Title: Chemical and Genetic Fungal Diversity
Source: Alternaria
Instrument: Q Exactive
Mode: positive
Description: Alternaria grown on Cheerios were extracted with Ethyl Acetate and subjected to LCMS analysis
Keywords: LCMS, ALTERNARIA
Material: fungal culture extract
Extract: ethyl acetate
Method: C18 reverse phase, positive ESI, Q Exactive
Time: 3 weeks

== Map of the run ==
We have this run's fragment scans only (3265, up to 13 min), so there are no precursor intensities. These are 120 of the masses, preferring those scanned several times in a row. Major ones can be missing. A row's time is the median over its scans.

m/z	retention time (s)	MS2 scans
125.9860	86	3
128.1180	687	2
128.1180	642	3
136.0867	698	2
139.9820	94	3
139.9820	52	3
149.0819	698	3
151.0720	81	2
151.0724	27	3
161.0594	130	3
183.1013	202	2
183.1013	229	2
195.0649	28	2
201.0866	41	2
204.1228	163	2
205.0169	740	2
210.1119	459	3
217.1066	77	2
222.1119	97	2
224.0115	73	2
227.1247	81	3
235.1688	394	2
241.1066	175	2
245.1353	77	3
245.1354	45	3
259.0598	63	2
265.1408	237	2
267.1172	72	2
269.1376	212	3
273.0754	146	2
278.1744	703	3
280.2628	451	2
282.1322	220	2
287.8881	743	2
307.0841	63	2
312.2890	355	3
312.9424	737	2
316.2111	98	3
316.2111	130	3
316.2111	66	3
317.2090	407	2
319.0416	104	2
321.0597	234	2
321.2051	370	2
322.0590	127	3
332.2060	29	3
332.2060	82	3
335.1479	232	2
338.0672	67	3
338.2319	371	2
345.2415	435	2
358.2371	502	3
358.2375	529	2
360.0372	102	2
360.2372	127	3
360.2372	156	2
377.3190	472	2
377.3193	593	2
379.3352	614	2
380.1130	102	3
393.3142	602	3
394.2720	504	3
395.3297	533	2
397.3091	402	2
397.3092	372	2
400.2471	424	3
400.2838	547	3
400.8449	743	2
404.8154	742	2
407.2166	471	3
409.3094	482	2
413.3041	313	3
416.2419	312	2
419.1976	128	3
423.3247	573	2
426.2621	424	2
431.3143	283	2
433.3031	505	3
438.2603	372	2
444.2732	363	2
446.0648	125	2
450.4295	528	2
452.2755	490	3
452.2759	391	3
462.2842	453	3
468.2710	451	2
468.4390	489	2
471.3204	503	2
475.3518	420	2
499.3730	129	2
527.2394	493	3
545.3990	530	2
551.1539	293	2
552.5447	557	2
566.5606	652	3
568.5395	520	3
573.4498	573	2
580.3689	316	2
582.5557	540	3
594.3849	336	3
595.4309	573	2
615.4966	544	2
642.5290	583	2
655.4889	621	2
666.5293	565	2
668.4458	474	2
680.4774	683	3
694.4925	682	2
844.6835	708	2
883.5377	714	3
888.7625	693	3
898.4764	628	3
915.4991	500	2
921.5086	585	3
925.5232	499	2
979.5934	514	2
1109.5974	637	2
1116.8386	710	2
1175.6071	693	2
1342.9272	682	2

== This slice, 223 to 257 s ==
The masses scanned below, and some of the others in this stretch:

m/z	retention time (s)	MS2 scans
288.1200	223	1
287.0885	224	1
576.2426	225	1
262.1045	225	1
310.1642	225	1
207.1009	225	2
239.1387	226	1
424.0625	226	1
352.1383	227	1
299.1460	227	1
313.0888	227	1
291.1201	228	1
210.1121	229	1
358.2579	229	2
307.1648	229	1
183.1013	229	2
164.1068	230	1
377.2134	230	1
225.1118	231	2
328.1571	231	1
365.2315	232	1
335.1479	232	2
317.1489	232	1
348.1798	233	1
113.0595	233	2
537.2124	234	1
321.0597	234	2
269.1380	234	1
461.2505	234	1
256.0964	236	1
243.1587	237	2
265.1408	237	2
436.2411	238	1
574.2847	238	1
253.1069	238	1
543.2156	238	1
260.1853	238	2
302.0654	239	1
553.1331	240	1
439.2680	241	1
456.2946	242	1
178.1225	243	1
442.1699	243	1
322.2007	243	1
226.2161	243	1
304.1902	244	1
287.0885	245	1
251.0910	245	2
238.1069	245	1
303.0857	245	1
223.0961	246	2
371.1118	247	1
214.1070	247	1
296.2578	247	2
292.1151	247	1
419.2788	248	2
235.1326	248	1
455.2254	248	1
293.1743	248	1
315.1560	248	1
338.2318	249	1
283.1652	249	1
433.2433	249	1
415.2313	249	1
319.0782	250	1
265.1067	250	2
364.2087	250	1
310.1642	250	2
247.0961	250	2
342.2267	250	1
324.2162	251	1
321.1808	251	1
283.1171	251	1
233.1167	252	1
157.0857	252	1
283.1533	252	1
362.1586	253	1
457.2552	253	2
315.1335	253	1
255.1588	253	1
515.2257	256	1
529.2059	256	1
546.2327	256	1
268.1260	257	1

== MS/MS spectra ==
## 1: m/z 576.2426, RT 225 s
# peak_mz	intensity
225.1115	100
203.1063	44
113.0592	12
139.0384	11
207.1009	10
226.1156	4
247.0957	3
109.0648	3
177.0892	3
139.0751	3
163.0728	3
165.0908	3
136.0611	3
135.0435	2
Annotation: By mass alone: 139.0384 C7H7O3+, 113.0592 C6H9O2+. Formula: undetermined. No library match.

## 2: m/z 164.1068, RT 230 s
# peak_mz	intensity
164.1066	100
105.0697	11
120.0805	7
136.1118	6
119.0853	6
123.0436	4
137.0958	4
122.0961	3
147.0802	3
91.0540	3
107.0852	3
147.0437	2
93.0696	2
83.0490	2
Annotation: Ion formula C10H14NO+; adduct and structure open.
Peak formulas, by exact mass:
  164.1066: C10H14NO+ precursor
  147.0802: C10H11O+ (NH3 lost)
  137.0958: C9H13O+ (HCN lost)
  136.1118: C9H14N+ (CO lost)
  122.0961: C8H12N+ (C2H2O lost)
  120.0805: C8H10N+ (C2H4O lost)
  119.0853: C9H11+ (CH3NO lost)
  107.0852: C8H11+ (C2H3NO lost)
  105.0697: C8H9+ (C2H5NO lost)
  93.0696: C7H9+ (C3H5NO lost)
  91.0540: C7H7+ (C3H7NO lost)
  83.0490: C5H7O+ (C5H7N lost)

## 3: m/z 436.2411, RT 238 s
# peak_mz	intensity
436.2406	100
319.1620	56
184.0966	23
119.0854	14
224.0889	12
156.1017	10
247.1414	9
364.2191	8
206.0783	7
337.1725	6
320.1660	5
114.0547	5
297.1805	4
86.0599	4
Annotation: Likely formula C20H35N3O6 ([M+Na]+, ion C20H35N3NaO6+).
Peak formulas, by exact mass:
  436.2406: C20H35N3NaO6+ precursor
  364.2191: C17H31N3NaO4+ (C3H4O2 lost)
  337.1725: C15H26N2NaO5+ (C5H9NO lost)
  319.1620: C15H24N2NaO4+
  297.1805: C15H25N2O4+
  247.1414: C12H20N2NaO2+
  224.0889: C9H15NNaO4+
  206.0783: C9H13NNaO3+
  184.0966: C9H14NO3+
  156.1017: C8H14NO2+
  119.0854: C9H11+
  114.0547: C5H8NO2+
  86.0599: C4H8NO+

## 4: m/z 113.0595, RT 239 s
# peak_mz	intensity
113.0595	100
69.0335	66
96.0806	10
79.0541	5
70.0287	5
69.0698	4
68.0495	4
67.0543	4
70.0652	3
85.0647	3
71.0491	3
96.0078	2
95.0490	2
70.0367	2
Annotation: Ion formula C6H9O2+; adduct and structure open.
Peak formulas, by exact mass:
  113.0595: C6H9O2+ precursor
  85.0647: C5H9O+ (CO lost)
  69.0698: C5H9+ (CO2 lost)
  69.0335: C4H5O+ (C2H4O lost)
  67.0543: C5H7+ (CH2O2 lost)
Structure candidates for C6H10O3 [M+H-H2O]+, most likely first:
  (Hydroxyethyl)methacrylate, C=C(C)C(=O)OCCO, p=39%
  none of these, p=61%

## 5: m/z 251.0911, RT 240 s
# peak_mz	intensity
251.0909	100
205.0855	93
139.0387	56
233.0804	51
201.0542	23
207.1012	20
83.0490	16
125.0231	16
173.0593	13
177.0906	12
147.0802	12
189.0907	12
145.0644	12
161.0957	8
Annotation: Likely formula C13H14O5 ([M+H]+, ion C13H15O5+).
Peak formulas, by exact mass:
  251.0909: C13H15O5+ precursor
  233.0804: C13H13O4+ (H2O lost)
  207.1012: C12H15O3+ (CO2 lost)
  205.0855: C12H13O3+ (CH2O2 lost)
  201.0542: C12H9O3+
  189.0907: C12H13O2+ (CH2O3 lost)
  177.0906: C11H13O2+ (C2H2O3 lost)
  173.0593: C11H9O2+ (C2H6O3 lost)
  161.0957: C11H13O+ (C2H2O4 lost)
  147.0802: C10H11O+
  145.0644: C10H9O+
  139.0387: C7H7O3+
  125.0231: C6H5O3+
  83.0490: C5H7O+

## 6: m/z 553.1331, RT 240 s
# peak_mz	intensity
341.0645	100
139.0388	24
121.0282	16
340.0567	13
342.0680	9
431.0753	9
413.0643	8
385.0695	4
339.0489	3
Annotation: Ion formula probably C26H26NaO12+. A better scan would help confirm this.
Peak formulas, by exact mass:
  431.0753: C24H15O8+
  413.0643: C24H13O7+
  385.0695: C23H13O6+
  341.0645: C18H13O7+
  340.0567: C18H12O7+•
  139.0388: C7H7O3+
  121.0282: C7H5O2+

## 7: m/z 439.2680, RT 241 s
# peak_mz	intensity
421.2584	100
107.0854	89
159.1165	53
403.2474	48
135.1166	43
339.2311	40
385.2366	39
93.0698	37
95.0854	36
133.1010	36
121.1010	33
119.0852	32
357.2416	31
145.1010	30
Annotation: Ion formula C24H39O7+; adduct and structure open.
Peak formulas, by exact mass:
  421.2584: C24H37O6+ (H2O lost)
  403.2474: C24H35O5+ (2 H2O lost)
  385.2366: C24H33O4+ (3 H2O lost)
  357.2416: C23H33O3+
  339.2311: C23H31O2+
  159.1165: C12H15+
  145.1010: C11H13+
  135.1166: C10H15+
  133.1010: C10H13+
  119.0852: C9H11+
  107.0854: C8H11+
  95.0854: C7H11+
  93.0698: C7H9+

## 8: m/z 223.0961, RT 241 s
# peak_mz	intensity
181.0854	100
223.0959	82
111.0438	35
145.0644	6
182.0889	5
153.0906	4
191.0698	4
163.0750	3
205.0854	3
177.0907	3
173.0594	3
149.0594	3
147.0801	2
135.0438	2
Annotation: Ion formula C12H15O4+; adduct and structure open.
Peak formulas, by exact mass:
  223.0959: C12H15O4+ precursor
  181.0854: C10H13O3+ (C2H2O lost)
  153.0906: C9H13O2+ (C3H2O2 lost)
  145.0644: C10H9O+ (C2H6O3 lost)
  111.0438: C6H7O2+

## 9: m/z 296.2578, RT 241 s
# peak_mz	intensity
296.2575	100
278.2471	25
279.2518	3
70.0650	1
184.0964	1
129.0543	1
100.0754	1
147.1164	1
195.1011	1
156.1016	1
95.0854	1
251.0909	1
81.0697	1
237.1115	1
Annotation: Ion formula C18H34NO2+; adduct and structure open.
Peak formulas, by exact mass:
  296.2575: C18H34NO2+ precursor
  278.2471: C18H32NO+ (H2O lost)
  100.0754: C5H10NO+
  70.0650: C4H8N+

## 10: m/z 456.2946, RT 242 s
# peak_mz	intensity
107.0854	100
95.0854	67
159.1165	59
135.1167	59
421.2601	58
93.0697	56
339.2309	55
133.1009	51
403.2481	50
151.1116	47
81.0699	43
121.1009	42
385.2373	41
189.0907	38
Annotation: Likely formula C24H38O7 ([M+NH4]+, ion C24H42NO7+).
Peak formulas, by exact mass:
  403.2481: C24H35O5+ (2 H2O + NH3 lost)
  385.2373: C24H33O4+
  339.2309: C23H31O2+
  189.0907: C12H13O2+
  159.1165: C12H15+
  151.1116: C10H15O+
  135.1167: C10H15+
  133.1009: C10H13+
  107.0854: C8H11+
  95.0854: C7H11+
  93.0697: C7H9+
  81.0699: C6H9+

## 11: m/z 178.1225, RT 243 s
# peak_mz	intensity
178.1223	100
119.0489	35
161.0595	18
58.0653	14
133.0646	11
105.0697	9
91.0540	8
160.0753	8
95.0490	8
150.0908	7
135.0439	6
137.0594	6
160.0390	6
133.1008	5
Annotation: Ion formula C11H16NO+; adduct and structure open.
Peak formulas, by exact mass:
  178.1223: C11H16NO+ precursor
  150.0908: C9H12NO+ (C2H4 lost)
  133.1008: C10H13+ (CH3NO lost)
  133.0646: C9H9O+ (C2H7N lost)
  119.0489: C8H7O+ (C3H9N lost)
  105.0697: C8H9+ (C3H7NO lost)
  95.0490: C6H7O+ (C5H9N lost)
  91.0540: C7H7+ (C4H9NO lost)
  58.0653: C3H8N+
Structure candidates for C11H16NO [M]+, most likely first:
  (2-formylphenyl)methyl-trimethylazanium, C[N+](C)(C)Cc1ccccc1C=O, p=25%
  trimethyl(phenacyl)azanium, C[N+](C)(C)CC(=O)c1ccccc1, p=4%
  (3-formylphenyl)methyl-trimethylazanium, C[N+](C)(C)Cc1cccc(C=O)c1, p=3%
  none of these, p=68%

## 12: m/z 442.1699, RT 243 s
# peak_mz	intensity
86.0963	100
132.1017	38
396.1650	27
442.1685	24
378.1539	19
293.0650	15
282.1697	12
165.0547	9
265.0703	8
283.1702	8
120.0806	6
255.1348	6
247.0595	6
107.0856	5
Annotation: Likely formula C20H27NO10 ([M+H]+, ion C20H28NO10+).
Peak formulas, by exact mass:
  442.1685: C20H28NO10+ precursor
  396.1650: C19H26NO8+ (CH2O2 lost)
  378.1539: C19H24NO7+ (CH2O2 + H2O lost)
  293.0650: C14H13O7+
  282.1697: C15H24NO4+
  265.0703: C13H13O6+
  247.0595: C13H11O5+
  165.0547: C9H9O3+
  132.1017: C6H14NO2+
  120.0806: C8H10N+
  107.0856: C8H11+
  86.0963: C5H12N+

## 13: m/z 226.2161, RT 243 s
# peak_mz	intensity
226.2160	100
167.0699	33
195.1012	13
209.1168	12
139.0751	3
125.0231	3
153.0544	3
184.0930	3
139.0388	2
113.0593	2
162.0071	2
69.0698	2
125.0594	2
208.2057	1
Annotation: Ion formula probably C14H28NO+. This spectrum alone may not be enough to confirm it.

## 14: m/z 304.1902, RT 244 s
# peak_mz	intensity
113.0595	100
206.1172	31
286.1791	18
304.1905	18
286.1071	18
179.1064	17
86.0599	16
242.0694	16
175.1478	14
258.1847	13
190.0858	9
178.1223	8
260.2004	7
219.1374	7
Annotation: Ion formula C18H26NO3+; adduct and structure open.
Peak formulas, by exact mass:
  304.1905: C18H26NO3+ precursor
  286.1791: C18H24NO2+ (H2O lost)
  260.2004: C17H26NO+ (CO2 lost)
  258.1847: C17H24NO+ (CH2O2 lost)
  219.1374: C14H19O2+ (C4H7NO lost)
  206.1172: C12H16NO2+ (C6H10O lost)
  190.0858: C11H12NO2+
  179.1064: C11H15O2+
  178.1223: C11H16NO+
  175.1478: C13H19+
  113.0595: C6H9O2+
  86.0599: C4H8NO+

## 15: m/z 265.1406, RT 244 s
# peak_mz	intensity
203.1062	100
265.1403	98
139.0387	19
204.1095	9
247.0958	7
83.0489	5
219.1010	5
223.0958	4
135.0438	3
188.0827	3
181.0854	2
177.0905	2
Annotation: Ion formula C13H22NaO4+; adduct and structure open. Another ion of the same compound would help confirm this.

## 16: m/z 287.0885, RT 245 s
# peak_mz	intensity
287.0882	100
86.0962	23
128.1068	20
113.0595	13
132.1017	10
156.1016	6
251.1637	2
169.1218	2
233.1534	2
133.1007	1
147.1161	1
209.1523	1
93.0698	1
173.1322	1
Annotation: By mass alone: 156.1016 C8H14NO2+, 147.1161 C11H15+, 133.1007 C10H13+, 132.1017 C6H14NO2+, 128.1068 C7H14NO+, 113.0595 C6H9O2+, 93.0698 C7H9+, 86.0962 C5H12N+. Commonly read as 86.0962 (leucine or isoleucine immonium), though other structures fit. Formula: undetermined. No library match.

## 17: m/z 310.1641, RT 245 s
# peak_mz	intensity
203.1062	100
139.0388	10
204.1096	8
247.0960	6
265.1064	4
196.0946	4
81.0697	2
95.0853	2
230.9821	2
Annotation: Likely formula C16H20O5 ([M+NH4]+, ion C16H24NO5+).
Peak formulas, by exact mass:
  247.0960: C14H15O4+
  203.1062: C13H15O2+
  139.0388: C7H7O3+

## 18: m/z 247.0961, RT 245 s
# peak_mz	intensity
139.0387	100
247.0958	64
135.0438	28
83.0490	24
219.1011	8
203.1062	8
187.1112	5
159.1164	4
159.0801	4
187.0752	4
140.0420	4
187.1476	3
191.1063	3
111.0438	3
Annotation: Ion formula C14H15O4+; adduct and structure open.
Peak formulas, by exact mass:
  247.0958: C14H15O4+ precursor
  219.1011: C13H15O3+ (CO lost)
  203.1062: C13H15O2+ (CO2 lost)
  139.0387: C7H7O3+
  135.0438: C8H7O2+
  83.0490: C5H7O+

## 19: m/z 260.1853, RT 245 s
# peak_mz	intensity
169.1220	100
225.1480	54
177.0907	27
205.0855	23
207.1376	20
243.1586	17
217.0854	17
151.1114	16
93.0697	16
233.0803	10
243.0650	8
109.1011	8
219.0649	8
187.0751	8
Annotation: Likely formula C13H22O4 ([M+NH4]+, ion C13H26NO4+).
Peak formulas, by exact mass:
  243.1586: C13H23O4+ (NH3 lost)
  225.1480: C13H21O3+ (H2O + NH3 lost)
  207.1376: C13H19O2+ (2 H2O + NH3 lost)
  169.1220: C10H17O2+ (C3H9NO2 lost)
  151.1114: C10H15O+
  109.1011: C8H13+
  93.0697: C7H9+

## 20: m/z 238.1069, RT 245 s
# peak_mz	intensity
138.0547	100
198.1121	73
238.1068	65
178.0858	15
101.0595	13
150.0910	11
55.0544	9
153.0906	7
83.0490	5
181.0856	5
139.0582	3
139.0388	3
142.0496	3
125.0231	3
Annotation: Likely formula C12H16NO4 ([M]+, ion C12H16NO4+).
Peak formulas, by exact mass:
  238.1068: C12H16NO4+ precursor
  181.0856: C10H13O3+ (C2H3NO lost)
  178.0858: C10H12NO2+ (C2H4O2 lost)
  153.0906: C9H13O2+ (C3H3NO2 lost)
  150.0910: C9H12NO+ (C3H4O3 lost)
  138.0547: C7H8NO2+
  101.0595: C5H9O2+
  83.0490: C5H7O+
  55.0544: C4H7+
Structure candidates for C12H16NO4 [M]+, most likely first:
  COC(=O)c1ccc[n+](CCCCC(=O)O)c1 (in silico), p=12%
  none of these, p=88%

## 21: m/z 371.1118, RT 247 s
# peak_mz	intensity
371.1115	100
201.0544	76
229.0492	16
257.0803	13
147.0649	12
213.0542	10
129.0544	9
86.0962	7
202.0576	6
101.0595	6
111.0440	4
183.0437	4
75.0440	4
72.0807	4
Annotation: Ion formula C20H19O7+; adduct and structure open.
Peak formulas, by exact mass:
  371.1115: C20H19O7+ precursor
  257.0803: C15H13O4+
  229.0492: C13H9O4+
  213.0542: C13H9O3+
  201.0544: C12H9O3+
  183.0437: C12H7O2+
  147.0649: C6H11O4+
  129.0544: C6H9O3+
  111.0440: C6H7O2+
  101.0595: C5H9O2+
  75.0440: C3H7O2+

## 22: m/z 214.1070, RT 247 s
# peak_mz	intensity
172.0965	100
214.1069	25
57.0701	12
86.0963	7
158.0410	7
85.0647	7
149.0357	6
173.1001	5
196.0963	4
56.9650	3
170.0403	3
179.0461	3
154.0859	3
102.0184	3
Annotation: Ion formula C10H16NO4+; adduct and structure open.
Peak formulas, by exact mass:
  214.1069: C10H16NO4+ precursor
  196.0963: C10H14NO3+ (H2O lost)
  172.0965: C8H14NO3+ (C2H2O lost)
  86.0963: C5H12N+
  85.0647: C5H9O+
  57.0701: C4H9+

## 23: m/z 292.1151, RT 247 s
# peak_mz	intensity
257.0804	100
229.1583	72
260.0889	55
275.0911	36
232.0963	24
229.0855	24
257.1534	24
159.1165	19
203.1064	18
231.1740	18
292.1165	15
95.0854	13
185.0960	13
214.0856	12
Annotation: Likely formula C13H19NO5 ([M+Na]+, ion C13H19NNaO5+).

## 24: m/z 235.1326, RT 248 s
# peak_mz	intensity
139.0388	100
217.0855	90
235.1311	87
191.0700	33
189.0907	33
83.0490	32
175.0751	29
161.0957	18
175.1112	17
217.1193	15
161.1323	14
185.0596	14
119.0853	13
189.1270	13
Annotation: Neutral losses: CH2O2 to 189.1270, C2H6O to 189.0907, C2H4O2 to 175.1112, C2H2O3 to 161.1323. By mass alone: 161.1323 C12H17+, 139.0388 C7H7O3+, 119.0853 C9H11+, 83.0490 C5H7O+. Formula: undetermined. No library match.

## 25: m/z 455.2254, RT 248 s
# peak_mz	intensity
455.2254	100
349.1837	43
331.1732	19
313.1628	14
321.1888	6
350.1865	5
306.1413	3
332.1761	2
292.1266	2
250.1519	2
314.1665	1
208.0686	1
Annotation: Tentatively CC(C)CC1NC(=O)C(C)N(C)C(=O)CNC(=O)C(C(O)c2ccccc2)N(C)C1=O or a related isomer (C22H32N4O5, [M+Na]+).
Peak formulas, by exact mass:
  455.2254: C22H32N4NaO5+ precursor
  349.1837: C15H26N4NaO4+
  331.1732: C15H24N4NaO3+
  321.1888: C14H26N4NaO3+
  313.1628: C15H22N4NaO2+
  306.1413: C13H21N3NaO4+
  292.1266: C12H19N3NaO4+

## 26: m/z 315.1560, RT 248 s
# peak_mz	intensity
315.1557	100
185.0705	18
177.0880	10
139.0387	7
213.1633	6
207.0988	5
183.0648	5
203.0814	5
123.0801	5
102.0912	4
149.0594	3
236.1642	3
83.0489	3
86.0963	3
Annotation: By mass alone: 139.0387 C7H7O3+, 123.0801 C8H11O+, 102.0912 C5H12NO+, 86.0963 C5H12N+, 83.0489 C5H7O+. Formula: undetermined. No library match.

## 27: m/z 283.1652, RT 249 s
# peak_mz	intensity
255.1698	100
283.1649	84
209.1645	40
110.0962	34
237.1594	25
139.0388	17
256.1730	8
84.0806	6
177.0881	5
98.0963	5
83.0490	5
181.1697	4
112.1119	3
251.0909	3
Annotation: Likely formula C14H22N2O4 ([M+H]+, ion C14H23N2O4+). Class: Carboxylic acids and derivatives.
Peak formulas, by exact mass:
  283.1649: C14H23N2O4+ precursor
  255.1698: C13H23N2O3+ (CO lost)
  237.1594: C13H21N2O2+ (CH2O2 lost)
  209.1645: C12H21N2O+ (C2H2O3 lost)
  181.1697: C11H21N2+
  139.0388: C7H7O3+
  110.0962: C7H12N+
  98.0963: C6H12N+
  84.0806: C5H10N+
  83.0490: C5H7O+

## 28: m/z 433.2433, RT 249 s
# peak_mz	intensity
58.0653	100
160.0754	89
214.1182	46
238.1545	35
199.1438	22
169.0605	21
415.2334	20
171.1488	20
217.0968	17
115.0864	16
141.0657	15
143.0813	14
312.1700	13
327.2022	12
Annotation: Comes out with scan 25, and the two masses fit one molecule, C22H32N4O5, as [M+Na]+ there and [M+H]+ here. Tentatively CC(C)CC1NC(=O)C(C)N(C)C(=O)CNC(=O)C(C(O)c2ccccc2)N(C)C1=O or a related isomer (C22H32N4O5, [M+H]+).
Peak formulas, by exact mass:
  415.2334: C22H31N4O4+ (H2O lost)
  327.2022: C15H27N4O4+
  312.1700: C18H22N3O2+
  238.1545: C12H20N3O2+
  217.0968: C12H13N2O2+
  214.1182: C9H16N3O3+
  199.1438: C10H19N2O2+
  171.1488: C9H19N2O+
  169.0605: C7H9N2O3+
  160.0754: C10H10NO+
  143.0813: C6H11N2O2+
  141.0657: C6H9N2O2+
  115.0864: C5H11N2O+
  58.0653: C3H8N+

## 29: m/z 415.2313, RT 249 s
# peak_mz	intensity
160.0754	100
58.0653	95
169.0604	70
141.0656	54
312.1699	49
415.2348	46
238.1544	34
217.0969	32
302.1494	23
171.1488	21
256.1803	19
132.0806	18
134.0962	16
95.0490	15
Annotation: Tentatively Tentoxin, CC(C)CC1NC(=O)C(C)N(C)C(=O)CNC(=O)C(=Cc2ccccc2)N(C)C1=O or a related isomer (C22H30N4O4, [M+H]+).
Peak formulas, by exact mass:
  415.2348: C22H31N4O4+ precursor
  312.1699: C18H22N3O2+
  302.1494: C16H20N3O3+
  256.1803: C16H22N3+
  238.1544: C12H20N3O2+
  217.0969: C12H13N2O2+
  171.1488: C9H19N2O+
  169.0604: C7H9N2O3+
  160.0754: C10H10NO+
  141.0656: C6H9N2O2+
  134.0962: C9H12N+
  132.0806: C9H10N+
  95.0490: C6H7O+
  58.0653: C3H8N+

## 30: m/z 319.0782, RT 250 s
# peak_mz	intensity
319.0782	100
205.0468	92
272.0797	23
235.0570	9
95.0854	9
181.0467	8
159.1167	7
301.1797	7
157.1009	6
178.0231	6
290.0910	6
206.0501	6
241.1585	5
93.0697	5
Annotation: Ion formula probably C14H16NaO7+.
Peak formulas, by exact mass:
  319.0782: C14H16NaO7+ precursor
  235.0570: C10H12NaO5+ (C4H4O2 lost)
  205.0468: C9H10NaO4+
  181.0467: C7H10NaO4+
  157.1009: C12H13+
  95.0854: C7H11+
  93.0697: C7H9+

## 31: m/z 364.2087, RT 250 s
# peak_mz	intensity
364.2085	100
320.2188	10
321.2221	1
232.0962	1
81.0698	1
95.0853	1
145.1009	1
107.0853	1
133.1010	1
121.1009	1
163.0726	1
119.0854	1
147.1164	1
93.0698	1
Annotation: Ion formula probably C18H31NNaO5+.
Peak formulas, by exact mass:
  364.2085: C18H31NNaO5+ precursor
  320.2188: C17H31NNaO3+ (CO2 lost)
  163.0726: C8H12NaO2+
  147.1164: C11H15+
  145.1009: C11H13+
  133.1010: C10H13+
  119.0854: C9H11+
  107.0853: C8H11+
  95.0853: C7H11+
  93.0698: C7H9+
  81.0698: C6H9+

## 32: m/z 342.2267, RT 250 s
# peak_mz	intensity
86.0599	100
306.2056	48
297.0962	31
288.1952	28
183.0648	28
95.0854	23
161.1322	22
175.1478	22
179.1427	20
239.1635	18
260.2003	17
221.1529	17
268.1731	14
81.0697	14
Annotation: Likely formula C18H31NO5 ([M+H]+, ion C18H32NO5+).
Peak formulas, by exact mass:
  306.2056: C18H28NO3+ (2 H2O lost)
  288.1952: C18H26NO2+ (3 H2O lost)
  260.2003: C17H26NO+
  239.1635: C14H23O3+
  221.1529: C14H21O2+
  183.0648: C9H11O4+
  179.1427: C12H19O+
  175.1478: C13H19+
  161.1322: C12H17+
  95.0854: C7H11+
  86.0599: C4H8NO+
  81.0697: C6H9+

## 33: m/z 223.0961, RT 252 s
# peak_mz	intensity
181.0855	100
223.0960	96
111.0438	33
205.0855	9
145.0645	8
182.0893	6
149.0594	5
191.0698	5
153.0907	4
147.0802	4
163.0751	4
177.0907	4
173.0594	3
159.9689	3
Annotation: Ion formula C12H15O4+; adduct and structure open.
Peak formulas, by exact mass:
  223.0960: C12H15O4+ precursor
  205.0855: C12H13O3+ (H2O lost)
  191.0698: C11H11O3+ (CH4O lost)
  181.0855: C10H13O3+ (C2H2O lost)
  153.0907: C9H13O2+ (C3H2O2 lost)
  149.0594: C9H9O2+ (C3H6O2 lost)
  147.0802: C10H11O+ (C2H4O3 lost)
  145.0645: C10H9O+ (C2H6O3 lost)
  111.0438: C6H7O2+

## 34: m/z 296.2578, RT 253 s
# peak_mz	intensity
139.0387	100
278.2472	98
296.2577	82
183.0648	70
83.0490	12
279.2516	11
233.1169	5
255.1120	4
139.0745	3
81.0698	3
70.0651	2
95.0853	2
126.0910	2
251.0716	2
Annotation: Ion formula C18H34NO2+; adduct and structure open.

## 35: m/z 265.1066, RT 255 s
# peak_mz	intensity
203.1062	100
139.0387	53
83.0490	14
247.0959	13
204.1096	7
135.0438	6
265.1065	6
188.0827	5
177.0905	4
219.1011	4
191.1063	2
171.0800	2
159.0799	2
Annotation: Ion formula C14H17O5+; adduct and structure open.
Peak formulas, by exact mass:
  265.1065: C14H17O5+ precursor
  247.0959: C14H15O4+ (H2O lost)
  203.1062: C13H15O2+ (CH2O3 lost)
  177.0905: C11H13O2+ (C3H4O3 lost)
  139.0387: C7H7O3+
  135.0438: C8H7O2+
  83.0490: C5H7O+

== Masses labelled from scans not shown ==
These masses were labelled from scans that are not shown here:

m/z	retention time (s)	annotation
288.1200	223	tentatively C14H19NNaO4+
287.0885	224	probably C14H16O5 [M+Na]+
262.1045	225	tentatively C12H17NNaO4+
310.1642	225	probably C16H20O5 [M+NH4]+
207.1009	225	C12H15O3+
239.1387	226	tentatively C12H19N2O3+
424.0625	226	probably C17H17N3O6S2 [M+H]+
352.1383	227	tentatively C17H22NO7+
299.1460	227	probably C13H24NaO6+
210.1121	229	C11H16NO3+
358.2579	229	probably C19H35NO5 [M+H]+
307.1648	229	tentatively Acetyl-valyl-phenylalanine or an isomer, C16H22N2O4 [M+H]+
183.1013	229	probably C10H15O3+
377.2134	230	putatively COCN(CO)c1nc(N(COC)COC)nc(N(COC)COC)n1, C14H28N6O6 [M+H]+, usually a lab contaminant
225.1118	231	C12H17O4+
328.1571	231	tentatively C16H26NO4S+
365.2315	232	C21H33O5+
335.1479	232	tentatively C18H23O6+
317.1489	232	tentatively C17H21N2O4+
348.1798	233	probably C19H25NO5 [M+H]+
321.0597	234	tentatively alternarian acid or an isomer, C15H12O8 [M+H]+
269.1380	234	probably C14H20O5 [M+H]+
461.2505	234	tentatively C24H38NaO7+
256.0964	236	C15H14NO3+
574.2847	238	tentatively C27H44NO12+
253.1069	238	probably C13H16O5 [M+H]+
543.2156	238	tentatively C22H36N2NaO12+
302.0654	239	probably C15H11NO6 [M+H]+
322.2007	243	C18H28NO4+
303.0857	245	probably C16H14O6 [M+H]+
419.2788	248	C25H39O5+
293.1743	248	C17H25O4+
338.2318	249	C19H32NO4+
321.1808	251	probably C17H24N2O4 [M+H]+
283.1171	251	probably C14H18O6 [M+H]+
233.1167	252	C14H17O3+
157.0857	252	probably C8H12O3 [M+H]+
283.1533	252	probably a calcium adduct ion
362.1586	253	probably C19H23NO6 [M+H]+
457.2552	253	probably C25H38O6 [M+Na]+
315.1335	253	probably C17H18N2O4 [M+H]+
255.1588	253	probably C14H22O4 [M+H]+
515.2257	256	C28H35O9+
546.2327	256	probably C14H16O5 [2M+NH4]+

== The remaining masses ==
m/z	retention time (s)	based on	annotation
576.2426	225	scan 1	unknown
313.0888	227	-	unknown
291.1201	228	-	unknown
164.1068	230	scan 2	C10H14NO+
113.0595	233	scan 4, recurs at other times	C6H9O2+ (perhaps background, or a peak's tail)
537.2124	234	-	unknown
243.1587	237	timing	probably [M+H]+ of the molecule that gives 260.1853 (C13H22O4)
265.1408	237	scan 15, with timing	probably [M+Na]+ of the molecule that gives 260.1853 (C13H22O4)
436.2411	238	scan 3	probably C20H35N3O6 [M+Na]+
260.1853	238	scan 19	probably C13H22O4 [M+NH4]+
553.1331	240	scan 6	tentatively C26H26NaO12+
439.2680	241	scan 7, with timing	probably [M+H]+ of the molecule that gives 456.2946 (C24H38O7)
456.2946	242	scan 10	probably C24H38O7 [M+NH4]+
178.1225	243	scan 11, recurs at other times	C11H16NO+ (perhaps background, or a peak's tail)
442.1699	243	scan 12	probably C20H27NO10 [M+H]+
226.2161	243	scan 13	tentatively C14H28NO+
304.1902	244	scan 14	C18H26NO3+
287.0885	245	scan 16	unknown
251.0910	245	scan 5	probably C13H14O5 [M+H]+
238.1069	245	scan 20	probably C12H16NO4 [M]+
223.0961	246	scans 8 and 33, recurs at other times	C12H15O4+ (perhaps background, or a peak's tail)
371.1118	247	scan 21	C20H19O7+
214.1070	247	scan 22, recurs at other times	C10H16NO4+ (perhaps background, or a peak's tail)
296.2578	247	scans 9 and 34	C18H34NO2+
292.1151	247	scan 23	probably C13H19NO5 [M+Na]+
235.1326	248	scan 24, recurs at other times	unknown (perhaps background, or a peak's tail)
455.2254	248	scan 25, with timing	probably [M+Na]+ of the molecule that gives 433.2433 (C22H32N4O5)
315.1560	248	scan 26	unknown
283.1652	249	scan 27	probably C14H22N2O4 [M+H]+
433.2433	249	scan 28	tentatively CC(C)CC1NC(=O)C(C)N(C)C(=O)CNC(=O)C(C(O)c2ccccc2)N(C)C1=O or an isomer, C22H32N4O5 [M+H]+
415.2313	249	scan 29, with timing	tentatively Tentoxin or an isomer, C22H30N4O4 [M+H]+, though it may just be [M+H-H2O]+ of the molecule that gives 433.2433 (C22H32N4O5)
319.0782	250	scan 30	tentatively C14H16NaO7+
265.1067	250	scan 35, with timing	probably [M+H-H2O]+ of the molecule that gives 283.1171 (C14H18O6)
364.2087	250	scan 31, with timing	probably [M+Na]+ of the molecule that gives 342.2267 (C18H31NO5)
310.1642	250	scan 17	probably C16H20O5 [M+NH4]+
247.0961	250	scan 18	C14H15O4+
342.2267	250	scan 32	probably C18H31NO5 [M+H]+
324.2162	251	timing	probably [M+H-H2O]+ of the molecule that gives 342.2267 (C18H31NO5)
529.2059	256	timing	probably [2M+H]+ of the molecule that gives 546.2327 (C14H16O5)
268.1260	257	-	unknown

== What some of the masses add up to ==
- At 238 s, 3 masses probably come from one molecule, C13H22O4: 260.1853 [M+NH4]+, 243.1587 [M+H]+ and 265.1408 [M+Na]+.
- At 242 s, 2 masses probably come from one molecule, C24H38O7: 456.2946 [M+NH4]+ and 439.2680 [M+H]+.
- At 249 s, 2 masses probably come from one molecule, tentatively CC(C)CC1NC(=O)C(C)N(C)C(=O)CNC(=O)C(C(O)c2ccccc2)N(C)C1=O or an isomer (C22H32N4O5): 433.2433 [M+H]+ and 455.2254 [M+Na]+.
- At 250 s, 3 masses probably come from one molecule, C18H31NO5: 342.2267 [M+H]+, 364.2087 [M+Na]+ and 324.2162 [M+H-H2O]+.
- At 251 s, 2 masses probably come from one molecule, C14H18O6: 283.1171 [M+H]+ and 265.1067 [M+H-H2O]+.
- At 256 s, 2 masses probably come from one molecule, C14H16O5: 546.2327 [2M+NH4]+ and 529.2059 [2M+H]+.